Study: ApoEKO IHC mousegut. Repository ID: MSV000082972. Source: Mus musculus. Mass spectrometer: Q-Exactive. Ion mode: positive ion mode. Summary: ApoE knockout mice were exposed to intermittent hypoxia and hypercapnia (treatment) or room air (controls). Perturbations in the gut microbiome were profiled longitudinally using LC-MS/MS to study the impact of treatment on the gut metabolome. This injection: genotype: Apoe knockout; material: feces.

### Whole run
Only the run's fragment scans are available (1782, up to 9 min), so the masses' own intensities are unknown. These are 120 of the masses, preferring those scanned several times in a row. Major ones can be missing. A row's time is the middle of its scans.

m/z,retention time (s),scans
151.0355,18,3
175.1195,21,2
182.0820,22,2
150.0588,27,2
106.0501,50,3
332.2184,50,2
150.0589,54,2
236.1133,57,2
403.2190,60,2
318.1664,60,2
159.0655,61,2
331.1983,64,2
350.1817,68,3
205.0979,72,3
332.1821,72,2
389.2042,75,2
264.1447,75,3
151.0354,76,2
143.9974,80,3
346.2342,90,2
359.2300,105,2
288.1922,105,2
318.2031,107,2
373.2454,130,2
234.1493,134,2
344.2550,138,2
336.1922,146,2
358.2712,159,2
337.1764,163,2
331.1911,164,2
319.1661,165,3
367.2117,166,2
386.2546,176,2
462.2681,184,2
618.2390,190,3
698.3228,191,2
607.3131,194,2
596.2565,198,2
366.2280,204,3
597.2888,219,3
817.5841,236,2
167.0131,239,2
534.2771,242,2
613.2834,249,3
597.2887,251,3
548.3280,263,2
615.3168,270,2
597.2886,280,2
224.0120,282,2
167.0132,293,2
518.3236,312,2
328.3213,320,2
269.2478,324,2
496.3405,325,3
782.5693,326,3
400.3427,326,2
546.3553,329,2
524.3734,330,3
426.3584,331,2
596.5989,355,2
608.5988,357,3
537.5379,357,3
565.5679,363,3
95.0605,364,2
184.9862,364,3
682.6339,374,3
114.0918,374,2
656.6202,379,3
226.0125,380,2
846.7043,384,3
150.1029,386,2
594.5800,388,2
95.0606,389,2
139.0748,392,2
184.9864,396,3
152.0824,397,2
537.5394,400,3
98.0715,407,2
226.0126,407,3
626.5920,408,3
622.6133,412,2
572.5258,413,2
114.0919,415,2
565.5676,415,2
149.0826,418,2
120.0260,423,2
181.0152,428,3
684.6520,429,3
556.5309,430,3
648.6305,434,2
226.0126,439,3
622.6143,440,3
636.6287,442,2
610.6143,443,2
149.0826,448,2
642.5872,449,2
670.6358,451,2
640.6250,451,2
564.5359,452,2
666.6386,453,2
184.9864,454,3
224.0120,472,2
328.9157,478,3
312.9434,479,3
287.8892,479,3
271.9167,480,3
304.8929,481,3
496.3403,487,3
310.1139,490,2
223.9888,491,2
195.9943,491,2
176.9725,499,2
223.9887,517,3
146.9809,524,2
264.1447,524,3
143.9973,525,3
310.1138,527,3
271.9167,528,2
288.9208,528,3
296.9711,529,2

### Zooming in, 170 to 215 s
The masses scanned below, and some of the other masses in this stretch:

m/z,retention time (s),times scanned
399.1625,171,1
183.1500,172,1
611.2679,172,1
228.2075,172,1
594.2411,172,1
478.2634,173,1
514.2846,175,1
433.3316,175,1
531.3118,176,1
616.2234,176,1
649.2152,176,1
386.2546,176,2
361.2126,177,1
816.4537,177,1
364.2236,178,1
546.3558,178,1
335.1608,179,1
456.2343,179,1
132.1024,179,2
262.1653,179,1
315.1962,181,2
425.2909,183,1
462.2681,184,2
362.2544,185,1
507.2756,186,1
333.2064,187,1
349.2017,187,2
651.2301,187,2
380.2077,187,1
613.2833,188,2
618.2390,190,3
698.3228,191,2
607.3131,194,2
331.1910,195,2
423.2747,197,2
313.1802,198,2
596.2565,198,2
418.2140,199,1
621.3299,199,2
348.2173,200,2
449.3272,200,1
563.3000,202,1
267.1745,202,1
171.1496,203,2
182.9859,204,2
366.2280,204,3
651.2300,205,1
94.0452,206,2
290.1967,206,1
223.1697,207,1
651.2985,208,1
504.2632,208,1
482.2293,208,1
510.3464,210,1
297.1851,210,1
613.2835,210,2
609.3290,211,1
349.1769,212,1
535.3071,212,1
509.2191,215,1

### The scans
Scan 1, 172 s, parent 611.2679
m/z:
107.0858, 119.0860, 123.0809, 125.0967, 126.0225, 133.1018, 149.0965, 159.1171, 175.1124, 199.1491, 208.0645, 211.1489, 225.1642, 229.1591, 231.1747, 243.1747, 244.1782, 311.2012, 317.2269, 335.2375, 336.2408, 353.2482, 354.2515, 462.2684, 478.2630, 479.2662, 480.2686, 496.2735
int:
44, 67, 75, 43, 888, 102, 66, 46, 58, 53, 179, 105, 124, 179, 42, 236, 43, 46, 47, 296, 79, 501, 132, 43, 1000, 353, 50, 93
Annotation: Likely formula C26H43NO10S2 ([M+NH4]+, ion C26H47N2O10S2+).
Structure candidates for C26H43NO10S2 [M+NH4]+, most likely first: 0.10 Taurocholenate sulfate, CC(C=CC(=O)NCCS(=O)(=O)O)C1CCC2C3C(O)CC4CC(OS(=O)(=O)O)CCC4(C)C3CC(O)C12C | 0.07 CC(CCC(=O)NCCS(=O)(=O)O)C1CCC2C3C(OS(=O)(=O)O)CC4CC(=O)CCC4(C)C3CC(O)C12C (in silico) | 0.04 CC(CCC(=O)NCCS(=O)(=O)O)C1CCC2C3C(O)CC4CC(=O)CCC4(C)C3CC(OS(=O)(=O)O)C12C (in silico) | 0.79 not listed
Annotated peaks: 107.0858 = C8H11+ | 119.0860 = C9H11+ | 123.0809 = C8H11O+ | 125.0967 = C8H13O+ | 126.0225 = C2H8NO3S+ | 133.1018 = C10H13+ | 149.0965 = C10H13O+ | 159.1171 = C12H15+ | 175.1124 = C12H15O+ | 199.1491 = C15H19+ | 208.0645 = C7H14NO4S+ | 211.1489 = C16H19+ | 225.1642 = C17H21+ | 229.1591 = C16H21O+ | 231.1747 = C16H23O+ | 243.1747 = C17H23O+

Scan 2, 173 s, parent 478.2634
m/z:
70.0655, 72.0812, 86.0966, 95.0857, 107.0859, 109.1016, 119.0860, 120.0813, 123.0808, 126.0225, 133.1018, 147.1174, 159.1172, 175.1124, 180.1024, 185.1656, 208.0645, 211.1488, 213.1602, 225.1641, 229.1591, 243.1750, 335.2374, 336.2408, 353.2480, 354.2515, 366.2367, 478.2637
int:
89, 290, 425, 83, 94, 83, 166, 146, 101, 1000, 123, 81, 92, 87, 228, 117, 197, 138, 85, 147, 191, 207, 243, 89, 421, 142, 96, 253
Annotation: Ion formula C26H40NO5S+; adduct and structure open. May be an in-source fragment.
Annotated peaks: 70.0655 = C4H8N+ | 72.0812 = C4H10N+ | 86.0966 = C5H12N+ | 95.0857 = C7H11+ | 107.0859 = C8H11+ | 109.1016 = C8H13+ | 119.0860 = C9H11+ | 120.0813 = C8H10N+ | 123.0808 = C8H11O+ | 126.0225 = C2H8NO3S+ | 133.1018 = C10H13+ | 147.1174 = C11H15+ | 159.1172 = C12H15+ | 175.1124 = C12H15O+ | 180.1024 = C10H14NO2+ | 208.0645 = C7H14NO4S+ | 211.1488 = C16H19+ | 225.1641 = C17H21+ | 229.1591 = C16H21O+ | 243.1750 = C17H23O+ | 335.2374 = C24H31O+ | 353.2480 = C24H33O2+ | 478.2637 = C26H40NO5S+ (precursor)

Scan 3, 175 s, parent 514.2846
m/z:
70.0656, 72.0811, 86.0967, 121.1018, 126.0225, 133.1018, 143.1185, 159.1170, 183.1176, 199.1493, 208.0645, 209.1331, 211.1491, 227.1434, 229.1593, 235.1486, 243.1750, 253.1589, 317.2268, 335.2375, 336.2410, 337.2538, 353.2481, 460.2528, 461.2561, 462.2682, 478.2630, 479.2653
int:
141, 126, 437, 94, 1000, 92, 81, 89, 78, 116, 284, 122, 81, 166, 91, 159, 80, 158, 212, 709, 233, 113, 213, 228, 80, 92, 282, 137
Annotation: Likely formula C26H43NO7S ([M+H]+, ion C26H44NO7S+).
Structure candidates for C26H43NO7S [M+H]+, most likely first: 0.11 7-oxo-taurodeoxycholate, CC(CCC(=O)NCCS(=O)(=O)O)C1CCC2C3C(=O)CC4CC(O)CCC4(C)C3CC(O)C12C | 0.06 CC(CCC(=O)NCCS(=O)(=O)O)C1CCC2C3C(=O)C(O)C4CC(O)CCC4(C)C3CCC12C (in silico) | 0.83 not listed
Annotated peaks: 70.0656 = C4H8N+ | 72.0811 = C4H10N+ | 86.0967 = C5H12N+ | 121.1018 = C9H13+ | 126.0225 = C2H8NO3S+ | 133.1018 = C10H13+ | 159.1170 = C12H15+ | 183.1176 = C14H15+ | 199.1493 = C15H19+ | 208.0645 = C7H14NO4S+ | 209.1331 = C16H17+ | 211.1491 = C16H19+ | 227.1434 = C16H19O+ | 229.1593 = C16H21O+ | 235.1486 = C18H19+ | 243.1750 = C17H23O+ | 253.1589 = C18H21O+ | 317.2268 = C24H29+ | 335.2375 = C24H31O+ | 337.2538 = C24H33O+ | 353.2481 = C24H33O2+ | 460.2528 = C26H38NO4S+ (loss of 3 H2O) | 478.2630 = C26H40NO5S+ (loss of 2 H2O)

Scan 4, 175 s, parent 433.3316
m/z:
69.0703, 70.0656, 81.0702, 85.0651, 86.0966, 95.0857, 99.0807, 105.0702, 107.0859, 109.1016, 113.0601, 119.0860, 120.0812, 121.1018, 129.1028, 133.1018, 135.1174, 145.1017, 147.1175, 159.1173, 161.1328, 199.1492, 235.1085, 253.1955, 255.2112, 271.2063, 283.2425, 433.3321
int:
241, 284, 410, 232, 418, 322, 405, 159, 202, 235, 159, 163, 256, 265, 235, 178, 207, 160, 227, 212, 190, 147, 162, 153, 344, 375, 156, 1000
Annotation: By mass alone: 161.1328 C12H17+, 159.1173 C12H15+, 147.1175 C11H15+, 145.1017 C11H13+, 135.1174 C10H15+, 133.1018 C10H13+, 129.1028 C6H13N2O+, 121.1018 C9H13+, 120.0812 C8H10N+, 119.0860 C9H11+, 113.0601 C6H9O2+, 109.1016 C8H13+, 107.0859 C8H11+, 105.0702 C8H9+, 99.0807 C6H11O+, 95.0857 C7H11+, 86.0966 C5H12N+, 85.0651 C5H9O+, 81.0702 C6H9+, 70.0656 C4H8N+, 69.0703 C5H9+. Commonly read as 120.0812 (phenylalanine immonium), 86.0966 (leucine or isoleucine immonium), 70.0656 (proline immonium), though other structures fit.

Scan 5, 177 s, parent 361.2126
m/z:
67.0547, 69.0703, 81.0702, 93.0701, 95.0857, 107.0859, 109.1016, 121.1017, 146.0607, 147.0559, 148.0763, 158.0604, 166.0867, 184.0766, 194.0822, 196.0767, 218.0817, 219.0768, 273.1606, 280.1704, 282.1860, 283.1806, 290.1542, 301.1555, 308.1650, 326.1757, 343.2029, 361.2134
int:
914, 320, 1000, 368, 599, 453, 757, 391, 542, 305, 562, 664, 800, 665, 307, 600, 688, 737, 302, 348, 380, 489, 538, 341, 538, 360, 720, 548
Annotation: Best formula C20H28N2O4 as [M+H]+; not identified further.
Annotated peaks: 67.0547 = C5H7+ | 69.0703 = C5H9+ | 81.0702 = C6H9+ | 93.0701 = C7H9+ | 95.0857 = C7H11+ | 107.0859 = C8H11+ | 109.1016 = C8H13+ | 121.1017 = C9H13+ | 146.0607 = C9H8NO+ | 147.0559 = C8H7N2O+ | 148.0763 = C9H10NO+ | 158.0604 = C10H8NO+ | 166.0867 = C9H12NO2+ | 184.0766 = C12H10NO+ | 194.0822 = C10H12NO3+ | 196.0767 = C13H10NO+ | 218.0817 = C12H12NO3+ | 219.0768 = C11H11N2O3+ | 273.1606 = C16H21N2O2+ (loss of C4H8O2) | 280.1704 = C19H22NO+ | 282.1860 = C19H24NO+ (loss of CH5NO3) | 283.1806 = C18H23N2O+ (loss of C2H6O3) | 290.1542 = C20H20NO+ | 301.1555 = C17H21N2O3+ (loss of C3H8O) | 308.1650 = C20H22NO2+ (loss of 2 H2O + NH3) | 326.1757 = C20H24NO3+ (loss of H2O + NH3) | 343.2029 = C20H27N2O3+ (loss of H2O) | 361.2134 = C20H29N2O4+ (precursor)

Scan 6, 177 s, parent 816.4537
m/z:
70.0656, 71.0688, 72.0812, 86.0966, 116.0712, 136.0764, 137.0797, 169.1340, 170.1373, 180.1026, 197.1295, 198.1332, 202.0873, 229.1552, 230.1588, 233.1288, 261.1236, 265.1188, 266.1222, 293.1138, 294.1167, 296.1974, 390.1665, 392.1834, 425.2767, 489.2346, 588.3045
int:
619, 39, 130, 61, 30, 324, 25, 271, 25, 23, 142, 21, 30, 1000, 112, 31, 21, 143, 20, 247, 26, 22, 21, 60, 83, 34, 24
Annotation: Likely formula C40H61N7O11 ([M+H]+, ion C40H62N7O11+).
Annotated peaks: 70.0656 = C4H8N+ | 72.0812 = C4H10N+ | 86.0966 = C5H12N+ | 136.0764 = C8H10NO+ | 169.1340 = C9H17N2O+ | 197.1295 = C10H17N2O2+ | 229.1552 = C11H21N2O3+ | 265.1188 = C13H17N2O4+ | 293.1138 = C14H17N2O5+

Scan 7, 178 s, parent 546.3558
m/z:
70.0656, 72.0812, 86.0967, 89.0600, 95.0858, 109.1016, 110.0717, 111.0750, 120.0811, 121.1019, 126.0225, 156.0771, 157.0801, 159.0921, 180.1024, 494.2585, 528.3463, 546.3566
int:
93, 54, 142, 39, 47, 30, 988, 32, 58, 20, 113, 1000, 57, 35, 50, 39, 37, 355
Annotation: [M+H]+ of C30H47N3O6; best candidate, uncertain: CC(CCC(=O)O)C1CCC2C3C(O)CC4CC(NC(Cc5cnc[nH]5)C(=O)O)CCC4(C)C3CC(O)C12C.
Structure candidates for C30H47N3O6 [M+H]+, most likely first: 0.56 CC(CCC(=O)O)C1CCC2C3C(O)CC4CC(NC(Cc5cnc[nH]5)C(=O)O)CCC4(C)C3CC(O)C12C | 0.44 not listed
Annotated peaks: 70.0656 = C4H8N+ | 72.0812 = C4H10N+ | 86.0967 = C5H12N+ | 95.0858 = C7H11+ | 110.0717 = C5H8N3+ | 120.0811 = C8H10N+ | 156.0771 = C6H10N3O2+ | 180.1024 = C10H14NO2+ | 546.3566 = C30H48N3O6+ (precursor)

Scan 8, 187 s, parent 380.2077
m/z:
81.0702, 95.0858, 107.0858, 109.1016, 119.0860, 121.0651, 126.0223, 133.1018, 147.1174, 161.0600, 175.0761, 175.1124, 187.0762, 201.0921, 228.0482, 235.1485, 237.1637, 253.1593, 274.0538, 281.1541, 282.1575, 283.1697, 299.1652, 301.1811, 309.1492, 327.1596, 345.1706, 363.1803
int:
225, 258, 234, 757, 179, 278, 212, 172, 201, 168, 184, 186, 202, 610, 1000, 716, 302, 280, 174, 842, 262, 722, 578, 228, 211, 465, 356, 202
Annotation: Likely formula C20H26O6 ([M+NH4]+, ion C20H30NO6+).
Structure candidates for C20H26O6 [M+NH4]+, most likely first: 0.08 Xerophilusin N, C=C1C(=O)C23C(O)C1CCC2C12CCCC(C)(C)C1C(O)C3(O)OC2=O | 0.08 Macrocalin B, C=C1C(=O)C23C4OC5OC2(O)C(O)C2C(C)(C)CCCC52C3C(O)CC14 | 0.84 not listed
Annotated peaks: 81.0702 = C6H9+ | 95.0858 = C7H11+ | 107.0858 = C8H11+ | 109.1016 = C8H13+ | 119.0860 = C9H11+ | 121.0651 = C8H9O+ | 133.1018 = C10H13+ | 147.1174 = C11H15+ | 161.0600 = C10H9O2+ | 175.0761 = C11H11O2+ | 175.1124 = C12H15O+ | 187.0762 = C12H11O2+ | 201.0921 = C13H13O2+ | 235.1485 = C18H19+ | 237.1637 = C18H21+ | 253.1593 = C18H21O+ | 281.1541 = C19H21O2+ | 283.1697 = C19H23O2+ | 299.1652 = C19H23O3+ | 301.1811 = C19H25O3+ (loss of CH5NO3) | 309.1492 = C20H21O3+ | 327.1596 = C20H23O4+ (loss of 2 H2O + NH3) | 345.1706 = C20H25O5+ (loss of H2O + NH3) | 363.1803 = C20H27O6+ (loss of NH3)

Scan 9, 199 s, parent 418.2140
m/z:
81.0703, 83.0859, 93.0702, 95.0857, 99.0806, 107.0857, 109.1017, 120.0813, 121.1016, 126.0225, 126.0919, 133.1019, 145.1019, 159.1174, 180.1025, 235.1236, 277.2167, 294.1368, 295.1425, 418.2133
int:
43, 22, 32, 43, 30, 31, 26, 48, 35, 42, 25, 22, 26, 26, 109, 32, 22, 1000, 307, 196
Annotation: Candidate ion formulas, none certain: C20H33N3NaO3S+, score 0.10.

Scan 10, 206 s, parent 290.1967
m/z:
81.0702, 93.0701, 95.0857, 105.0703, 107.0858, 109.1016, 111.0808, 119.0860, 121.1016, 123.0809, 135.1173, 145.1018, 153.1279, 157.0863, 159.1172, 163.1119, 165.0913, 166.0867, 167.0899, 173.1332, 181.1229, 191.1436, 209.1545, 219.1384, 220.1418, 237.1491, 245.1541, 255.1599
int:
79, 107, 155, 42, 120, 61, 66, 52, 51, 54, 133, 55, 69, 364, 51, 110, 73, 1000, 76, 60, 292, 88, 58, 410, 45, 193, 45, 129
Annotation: Likely formula C14H24O5 ([M+NH4]+, ion C14H28NO5+).
Annotated peaks: 81.0702 = C6H9+ | 93.0701 = C7H9+ | 95.0857 = C7H11+ | 105.0703 = C8H9+ | 107.0858 = C8H11+ | 109.1016 = C8H13+ | 111.0808 = C7H11O+ | 119.0860 = C9H11+ | 121.1016 = C9H13+ | 123.0809 = C8H11O+ | 135.1173 = C10H15+ | 145.1018 = C11H13+ | 153.1279 = C10H17O+ | 157.0863 = C8H13O3+ | 159.1172 = C12H15+ | 163.1119 = C11H15O+ | 173.1332 = C13H17+ | 181.1229 = C11H17O2+ | 191.1436 = C13H19O+ | 209.1545 = C13H21O2+ | 219.1384 = C14H19O2+ | 237.1491 = C14H21O3+ (loss of 2 H2O + NH3) | 255.1599 = C14H23O4+ (loss of H2O + NH3)

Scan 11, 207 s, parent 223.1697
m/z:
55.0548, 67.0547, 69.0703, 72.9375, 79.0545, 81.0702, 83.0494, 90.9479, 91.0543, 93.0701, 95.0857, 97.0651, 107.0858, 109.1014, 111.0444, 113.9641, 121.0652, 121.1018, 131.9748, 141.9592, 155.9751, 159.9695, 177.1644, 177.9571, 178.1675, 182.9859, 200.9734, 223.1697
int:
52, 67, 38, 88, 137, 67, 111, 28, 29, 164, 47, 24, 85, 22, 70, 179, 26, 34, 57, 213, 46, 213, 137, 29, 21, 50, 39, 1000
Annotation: Ion formula probably C14H23O2+. This scan alone may not settle the call.
Structure candidates for C14H22O2 [M+H]+, most likely first: 0.07 5-methyl-1-(3-methylcyclohex-3-en-1-yl)hexane-1,3-dione, CC1=CCCC(C(=O)CC(=O)CC(C)C)C1 | 0.03 CC(C)CC(=O)CC(C)C1C=CC(=O)CC1 (in silico) | 0.90 not listed
Annotated peaks: 55.0548 = C4H7+ | 67.0547 = C5H7+ | 69.0703 = C5H9+ | 79.0545 = C6H7+ | 81.0702 = C6H9+ | 83.0494 = C5H7O+ | 91.0543 = C7H7+ | 93.0701 = C7H9+ | 95.0857 = C7H11+ | 97.0651 = C6H9O+ | 107.0858 = C8H11+ | 109.1014 = C8H13+ | 111.0444 = C6H7O2+ | 121.0652 = C8H9O+ | 121.1018 = C9H13+ | 177.1644 = C13H21+ (loss of CH2O2) | 223.1697 = C14H23O2+ (precursor)

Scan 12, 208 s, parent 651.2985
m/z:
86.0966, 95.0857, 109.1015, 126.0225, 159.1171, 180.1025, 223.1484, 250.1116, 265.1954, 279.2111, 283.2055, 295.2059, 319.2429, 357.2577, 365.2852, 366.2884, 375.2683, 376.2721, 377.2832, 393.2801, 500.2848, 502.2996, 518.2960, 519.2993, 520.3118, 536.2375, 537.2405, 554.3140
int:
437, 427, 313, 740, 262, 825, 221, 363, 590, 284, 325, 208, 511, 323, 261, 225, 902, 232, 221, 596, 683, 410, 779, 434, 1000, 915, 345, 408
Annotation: By mass alone: 159.1171 C12H15+, 109.1015 C8H13+, 95.0857 C7H11+, 86.0966 C5H12N+. Commonly read as 86.0966 (leucine or isoleucine immonium), though other structures fit.

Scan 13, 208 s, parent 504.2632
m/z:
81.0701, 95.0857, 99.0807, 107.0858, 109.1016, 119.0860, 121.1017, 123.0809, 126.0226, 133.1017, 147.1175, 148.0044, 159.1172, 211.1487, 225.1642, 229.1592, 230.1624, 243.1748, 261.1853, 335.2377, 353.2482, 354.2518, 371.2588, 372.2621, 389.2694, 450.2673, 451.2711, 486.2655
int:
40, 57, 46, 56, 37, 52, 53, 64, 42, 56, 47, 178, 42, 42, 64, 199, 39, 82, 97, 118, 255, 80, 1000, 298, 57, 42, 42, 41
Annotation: Ion formula C24H42NO8S+; adduct and structure open.

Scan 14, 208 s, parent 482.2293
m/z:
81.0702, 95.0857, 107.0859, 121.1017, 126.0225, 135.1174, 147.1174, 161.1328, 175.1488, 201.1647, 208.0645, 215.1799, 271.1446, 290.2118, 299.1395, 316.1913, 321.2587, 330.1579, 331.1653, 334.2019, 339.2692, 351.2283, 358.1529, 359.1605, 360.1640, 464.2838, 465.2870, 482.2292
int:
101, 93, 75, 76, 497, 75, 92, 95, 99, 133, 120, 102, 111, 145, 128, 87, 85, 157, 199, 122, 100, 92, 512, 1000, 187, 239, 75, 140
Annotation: By mass alone: 161.1328 C12H17+, 147.1174 C11H15+, 135.1174 C10H15+, 121.1017 C9H13+, 107.0859 C8H11+, 95.0857 C7H11+, 81.0702 C6H9+.

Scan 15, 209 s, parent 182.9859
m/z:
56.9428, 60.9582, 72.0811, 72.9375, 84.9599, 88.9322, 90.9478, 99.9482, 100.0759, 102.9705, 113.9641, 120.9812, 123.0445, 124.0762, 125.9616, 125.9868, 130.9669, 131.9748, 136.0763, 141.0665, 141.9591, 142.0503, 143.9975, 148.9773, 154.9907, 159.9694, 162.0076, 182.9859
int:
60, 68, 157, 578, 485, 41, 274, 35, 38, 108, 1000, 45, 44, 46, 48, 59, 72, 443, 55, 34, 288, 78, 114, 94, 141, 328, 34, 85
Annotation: Reads as inorganic or metal-containing ion.

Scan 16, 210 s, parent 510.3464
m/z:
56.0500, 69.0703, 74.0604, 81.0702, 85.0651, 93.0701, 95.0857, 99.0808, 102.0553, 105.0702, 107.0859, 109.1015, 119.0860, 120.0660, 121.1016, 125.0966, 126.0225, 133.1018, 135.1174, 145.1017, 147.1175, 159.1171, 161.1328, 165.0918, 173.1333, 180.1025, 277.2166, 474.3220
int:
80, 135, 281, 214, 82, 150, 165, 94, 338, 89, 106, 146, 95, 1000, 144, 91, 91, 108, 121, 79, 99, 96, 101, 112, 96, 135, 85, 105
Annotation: Likely formula C28H47NO7 ([M+H]+, ion C28H48NO7+).
Structure candidates for C28H47NO7 [M+H]+, most likely first: 0.08 Thr-bMCA, CC(O)C(NC(=O)CCC(C)C1CCC2C3C(O)C(O)C4CC(O)CCC4(C)C3CCC12C)C(=O)O (in silico) | 0.05 Thr-CA, CC(O)C(NC(=O)CCC(C)C1CCC2C3C(O)CC4CC(O)CCC4(C)C3CC(O)C12C)C(=O)O | 0.87 not listed
Annotated peaks: 56.0500 = C3H6N+ | 69.0703 = C5H9+ | 74.0604 = C3H8NO+ | 81.0702 = C6H9+ | 85.0651 = C5H9O+ | 93.0701 = C7H9+ | 95.0857 = C7H11+ | 99.0808 = C6H11O+ | 102.0553 = C4H8NO2+ | 105.0702 = C8H9+ | 107.0859 = C8H11+ | 109.1015 = C8H13+ | 119.0860 = C9H11+ | 120.0660 = C4H10NO3+ | 121.1016 = C9H13+ | 125.0966 = C8H13O+ | 133.1018 = C10H13+ | 135.1174 = C10H15+ | 145.1017 = C11H13+ | 147.1175 = C11H15+ | 159.1171 = C12H15+ | 161.1328 = C12H17+ | 165.0918 = C10H13O2+ | 173.1333 = C13H17+ | 180.1025 = C10H14NO2+ | 277.2166 = C18H29O2+ | 474.3220 = C28H44NO5+ (loss of 2 H2O)

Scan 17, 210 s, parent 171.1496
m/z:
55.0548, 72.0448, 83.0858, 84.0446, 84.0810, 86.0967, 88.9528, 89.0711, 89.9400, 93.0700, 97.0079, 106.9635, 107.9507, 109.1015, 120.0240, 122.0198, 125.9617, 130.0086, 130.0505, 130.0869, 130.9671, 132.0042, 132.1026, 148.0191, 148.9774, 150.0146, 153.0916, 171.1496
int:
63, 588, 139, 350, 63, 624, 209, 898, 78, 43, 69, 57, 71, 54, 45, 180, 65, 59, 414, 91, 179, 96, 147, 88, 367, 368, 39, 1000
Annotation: Likely formula C9H18N2O ([M+H]+, ion C9H19N2O+). This scan alone may not settle the call.
Annotated peaks: 55.0548 = C4H7+ | 72.0448 = C3H6NO+ (loss of C6H13N) | 83.0858 = C6H11+ (loss of C3H8N2O) | 84.0446 = C4H6NO+ (loss of C5H13N) | 84.0810 = C5H10N+ (loss of C4H9NO) | 86.0967 = C5H12N+ (loss of C4H7NO) | 89.0711 = C3H9N2O+ (loss of C6H10) | 93.0700 = C7H9+ | 109.1015 = C8H13+ (loss of CH6N2O) | 171.1496 = C9H19N2O+ (precursor)

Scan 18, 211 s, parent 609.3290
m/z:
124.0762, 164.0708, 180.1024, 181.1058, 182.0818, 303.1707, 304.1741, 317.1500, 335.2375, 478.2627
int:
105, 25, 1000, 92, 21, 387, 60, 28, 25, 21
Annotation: Ion formula probably C33H45N4O7+.
Annotated peaks: 124.0762 = C7H10NO+ | 180.1024 = C10H14NO2+ | 303.1707 = C17H23N2O3+

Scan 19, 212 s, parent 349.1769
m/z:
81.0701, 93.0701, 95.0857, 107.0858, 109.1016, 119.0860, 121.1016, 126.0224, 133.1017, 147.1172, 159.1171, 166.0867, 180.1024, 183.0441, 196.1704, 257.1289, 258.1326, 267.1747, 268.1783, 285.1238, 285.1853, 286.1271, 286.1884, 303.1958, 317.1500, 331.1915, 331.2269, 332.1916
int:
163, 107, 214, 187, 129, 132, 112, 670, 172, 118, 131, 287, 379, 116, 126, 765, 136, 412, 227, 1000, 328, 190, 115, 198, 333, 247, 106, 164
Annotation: Likely formula C18H24N2O5 ([M+H]+, ion C18H25N2O5+).
Annotated peaks: 81.0701 = C6H9+ | 93.0701 = C7H9+ | 95.0857 = C7H11+ | 107.0858 = C8H11+ | 109.1016 = C8H13+ | 119.0860 = C9H11+ | 121.1016 = C9H13+ | 133.1017 = C10H13+ | 147.1172 = C11H15+ | 159.1171 = C12H15+ | 166.0867 = C9H12NO2+ | 180.1024 = C10H14NO2+ | 183.0441 = C12H7O2+ | 196.1704 = C12H22NO+ | 257.1289 = C15H17N2O2+ (loss of C3H8O3) | 285.1238 = C16H17N2O3+ | 317.1500 = C17H21N2O4+ (loss of CH4O)

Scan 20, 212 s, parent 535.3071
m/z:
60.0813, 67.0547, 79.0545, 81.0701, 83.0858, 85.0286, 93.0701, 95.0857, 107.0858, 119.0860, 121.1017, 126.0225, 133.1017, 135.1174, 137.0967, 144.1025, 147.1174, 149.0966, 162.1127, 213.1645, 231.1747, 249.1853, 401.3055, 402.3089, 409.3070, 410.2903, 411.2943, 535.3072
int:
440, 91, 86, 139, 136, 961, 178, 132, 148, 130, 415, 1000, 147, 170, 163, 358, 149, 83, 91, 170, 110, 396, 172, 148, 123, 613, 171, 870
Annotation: Likely formula C25H46N2O8S ([M+H]+, ion C25H47N2O8S+).
Structure candidates for C25H46N2O8S [M+H]+, most likely first: 0.18 C[N+](C)(C)CC(CC(=O)[O-])OC(=O)CCCCCCCC=CCCCCCC(=O)NCCS(=O)(=O)O (in silico) | 0.82 not listed
Annotated peaks: 60.0813 = C3H10N+ | 67.0547 = C5H7+ | 79.0545 = C6H7+ | 81.0701 = C6H9+ | 83.0858 = C6H11+ | 85.0286 = C4H5O2+ | 93.0701 = C7H9+ | 95.0857 = C7H11+ | 107.0858 = C8H11+ | 119.0860 = C9H11+ | 121.1017 = C9H13+ | 126.0225 = C2H8NO3S+ | 133.1017 = C10H13+ | 135.1174 = C10H15+ | 137.0967 = C9H13O+ | 144.1025 = C7H14NO2+ | 147.1174 = C11H15+ | 149.0966 = C10H13O+ | 162.1127 = C7H16NO3+ | 213.1645 = C16H21+ | 231.1747 = C16H23O+ | 249.1853 = C16H25O2+ | 409.3070 = C23H41N2O4+ | 410.2903 = C23H40NO5+ | 535.3072 = C25H47N2O8S+ (precursor)

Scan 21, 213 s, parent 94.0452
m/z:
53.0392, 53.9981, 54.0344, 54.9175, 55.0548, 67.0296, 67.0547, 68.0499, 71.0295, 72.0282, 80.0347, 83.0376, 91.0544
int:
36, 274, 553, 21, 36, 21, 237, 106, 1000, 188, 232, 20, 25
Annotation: Not annotated.

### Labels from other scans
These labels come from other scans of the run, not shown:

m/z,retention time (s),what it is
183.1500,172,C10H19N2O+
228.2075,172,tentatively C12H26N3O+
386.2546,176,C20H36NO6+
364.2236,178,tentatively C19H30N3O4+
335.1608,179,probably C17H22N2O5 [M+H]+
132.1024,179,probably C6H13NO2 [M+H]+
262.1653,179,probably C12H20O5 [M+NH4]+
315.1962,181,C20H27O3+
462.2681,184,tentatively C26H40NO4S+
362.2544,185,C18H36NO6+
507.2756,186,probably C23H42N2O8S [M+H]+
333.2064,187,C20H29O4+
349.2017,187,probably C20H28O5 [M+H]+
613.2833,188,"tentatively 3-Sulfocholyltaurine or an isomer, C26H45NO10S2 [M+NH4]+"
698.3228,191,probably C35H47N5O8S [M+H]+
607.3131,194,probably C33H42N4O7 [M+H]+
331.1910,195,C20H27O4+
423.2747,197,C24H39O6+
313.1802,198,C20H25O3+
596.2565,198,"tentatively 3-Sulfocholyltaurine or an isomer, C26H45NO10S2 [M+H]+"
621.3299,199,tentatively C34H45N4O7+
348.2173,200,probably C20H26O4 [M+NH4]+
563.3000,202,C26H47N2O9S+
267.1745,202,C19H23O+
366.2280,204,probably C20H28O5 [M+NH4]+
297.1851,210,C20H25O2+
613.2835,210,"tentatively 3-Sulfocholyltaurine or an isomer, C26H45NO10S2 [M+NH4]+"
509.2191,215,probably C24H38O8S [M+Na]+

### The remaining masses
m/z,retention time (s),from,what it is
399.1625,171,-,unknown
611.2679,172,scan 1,probably C26H43NO10S2 [M+NH4]+
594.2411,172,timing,probably [M+H]+ of the molecule that gives 611.2679 (C26H43NO10S2)
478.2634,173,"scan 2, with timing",probably [M+H-2H2O]+ of the molecule that gives 514.2846 (C26H43NO7S)
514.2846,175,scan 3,probably C26H43NO7S [M+H]+
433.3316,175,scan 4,unknown
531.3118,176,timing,probably [M+NH4]+ of the molecule that gives 514.2846 (C26H43NO7S)
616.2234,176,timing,probably [M+Na]+ of the molecule that gives 611.2679 (C26H43NO10S2)
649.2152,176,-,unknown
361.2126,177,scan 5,probably C20H28N2O4 [M+H]+
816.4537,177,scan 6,probably C40H61N7O11 [M+H]+
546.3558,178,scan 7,"tentatively CC(CCC(=O)O)C1CCC2C3C(O)CC4CC(NC(Cc5cnc[nH]5)C(=O)O)CCC4(C)C3CC(O)C12C, C30H47N3O6 [M+H]+"
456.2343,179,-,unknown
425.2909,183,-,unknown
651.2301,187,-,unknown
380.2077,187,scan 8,probably C20H26O6 [M+NH4]+
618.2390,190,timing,probably [M+Na]+ of the molecule that gives 613.2833 (tentatively 3-Sulfocholyltaurine or an isomer)
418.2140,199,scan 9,unknown
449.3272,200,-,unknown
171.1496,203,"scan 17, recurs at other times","probably C9H18N2O [M+H]+ (perhaps background, or a peak's tail)"
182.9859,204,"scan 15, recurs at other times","probably an inorganic or metal-containing ion (perhaps background, or a peak's tail)"
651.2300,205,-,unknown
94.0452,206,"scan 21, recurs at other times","unknown (perhaps background, or a peak's tail)"
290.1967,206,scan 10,probably C14H24O5 [M+NH4]+
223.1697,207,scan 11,tentatively C14H23O2+
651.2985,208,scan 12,unknown
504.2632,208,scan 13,probably C24H42NO8S+
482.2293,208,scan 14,unknown
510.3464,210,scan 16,probably C28H47NO7 [M+H]+
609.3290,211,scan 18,tentatively C33H45N4O7+
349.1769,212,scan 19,probably C18H24N2O5 [M+H]+
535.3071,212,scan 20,probably C25H46N2O8S [M+H]+

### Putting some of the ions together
- At 172 s, 3 masses probably come from one molecule, C26H43NO10S2: 611.2679 [M+NH4]+, 594.2411 [M+H]+ and 616.2234 [M+Na]+.
- At 175 s, 3 masses probably come from one molecule, C26H43NO7S: 514.2846 [M+H]+, 531.3118 [M+NH4]+ and 478.2634 [M+H-2H2O]+.
- At 188 s, 2 masses probably come from one molecule, tentatively 3-Sulfocholyltaurine or an isomer (C26H45NO10S2): 613.2833 [M+NH4]+ and 618.2390 [M+Na]+.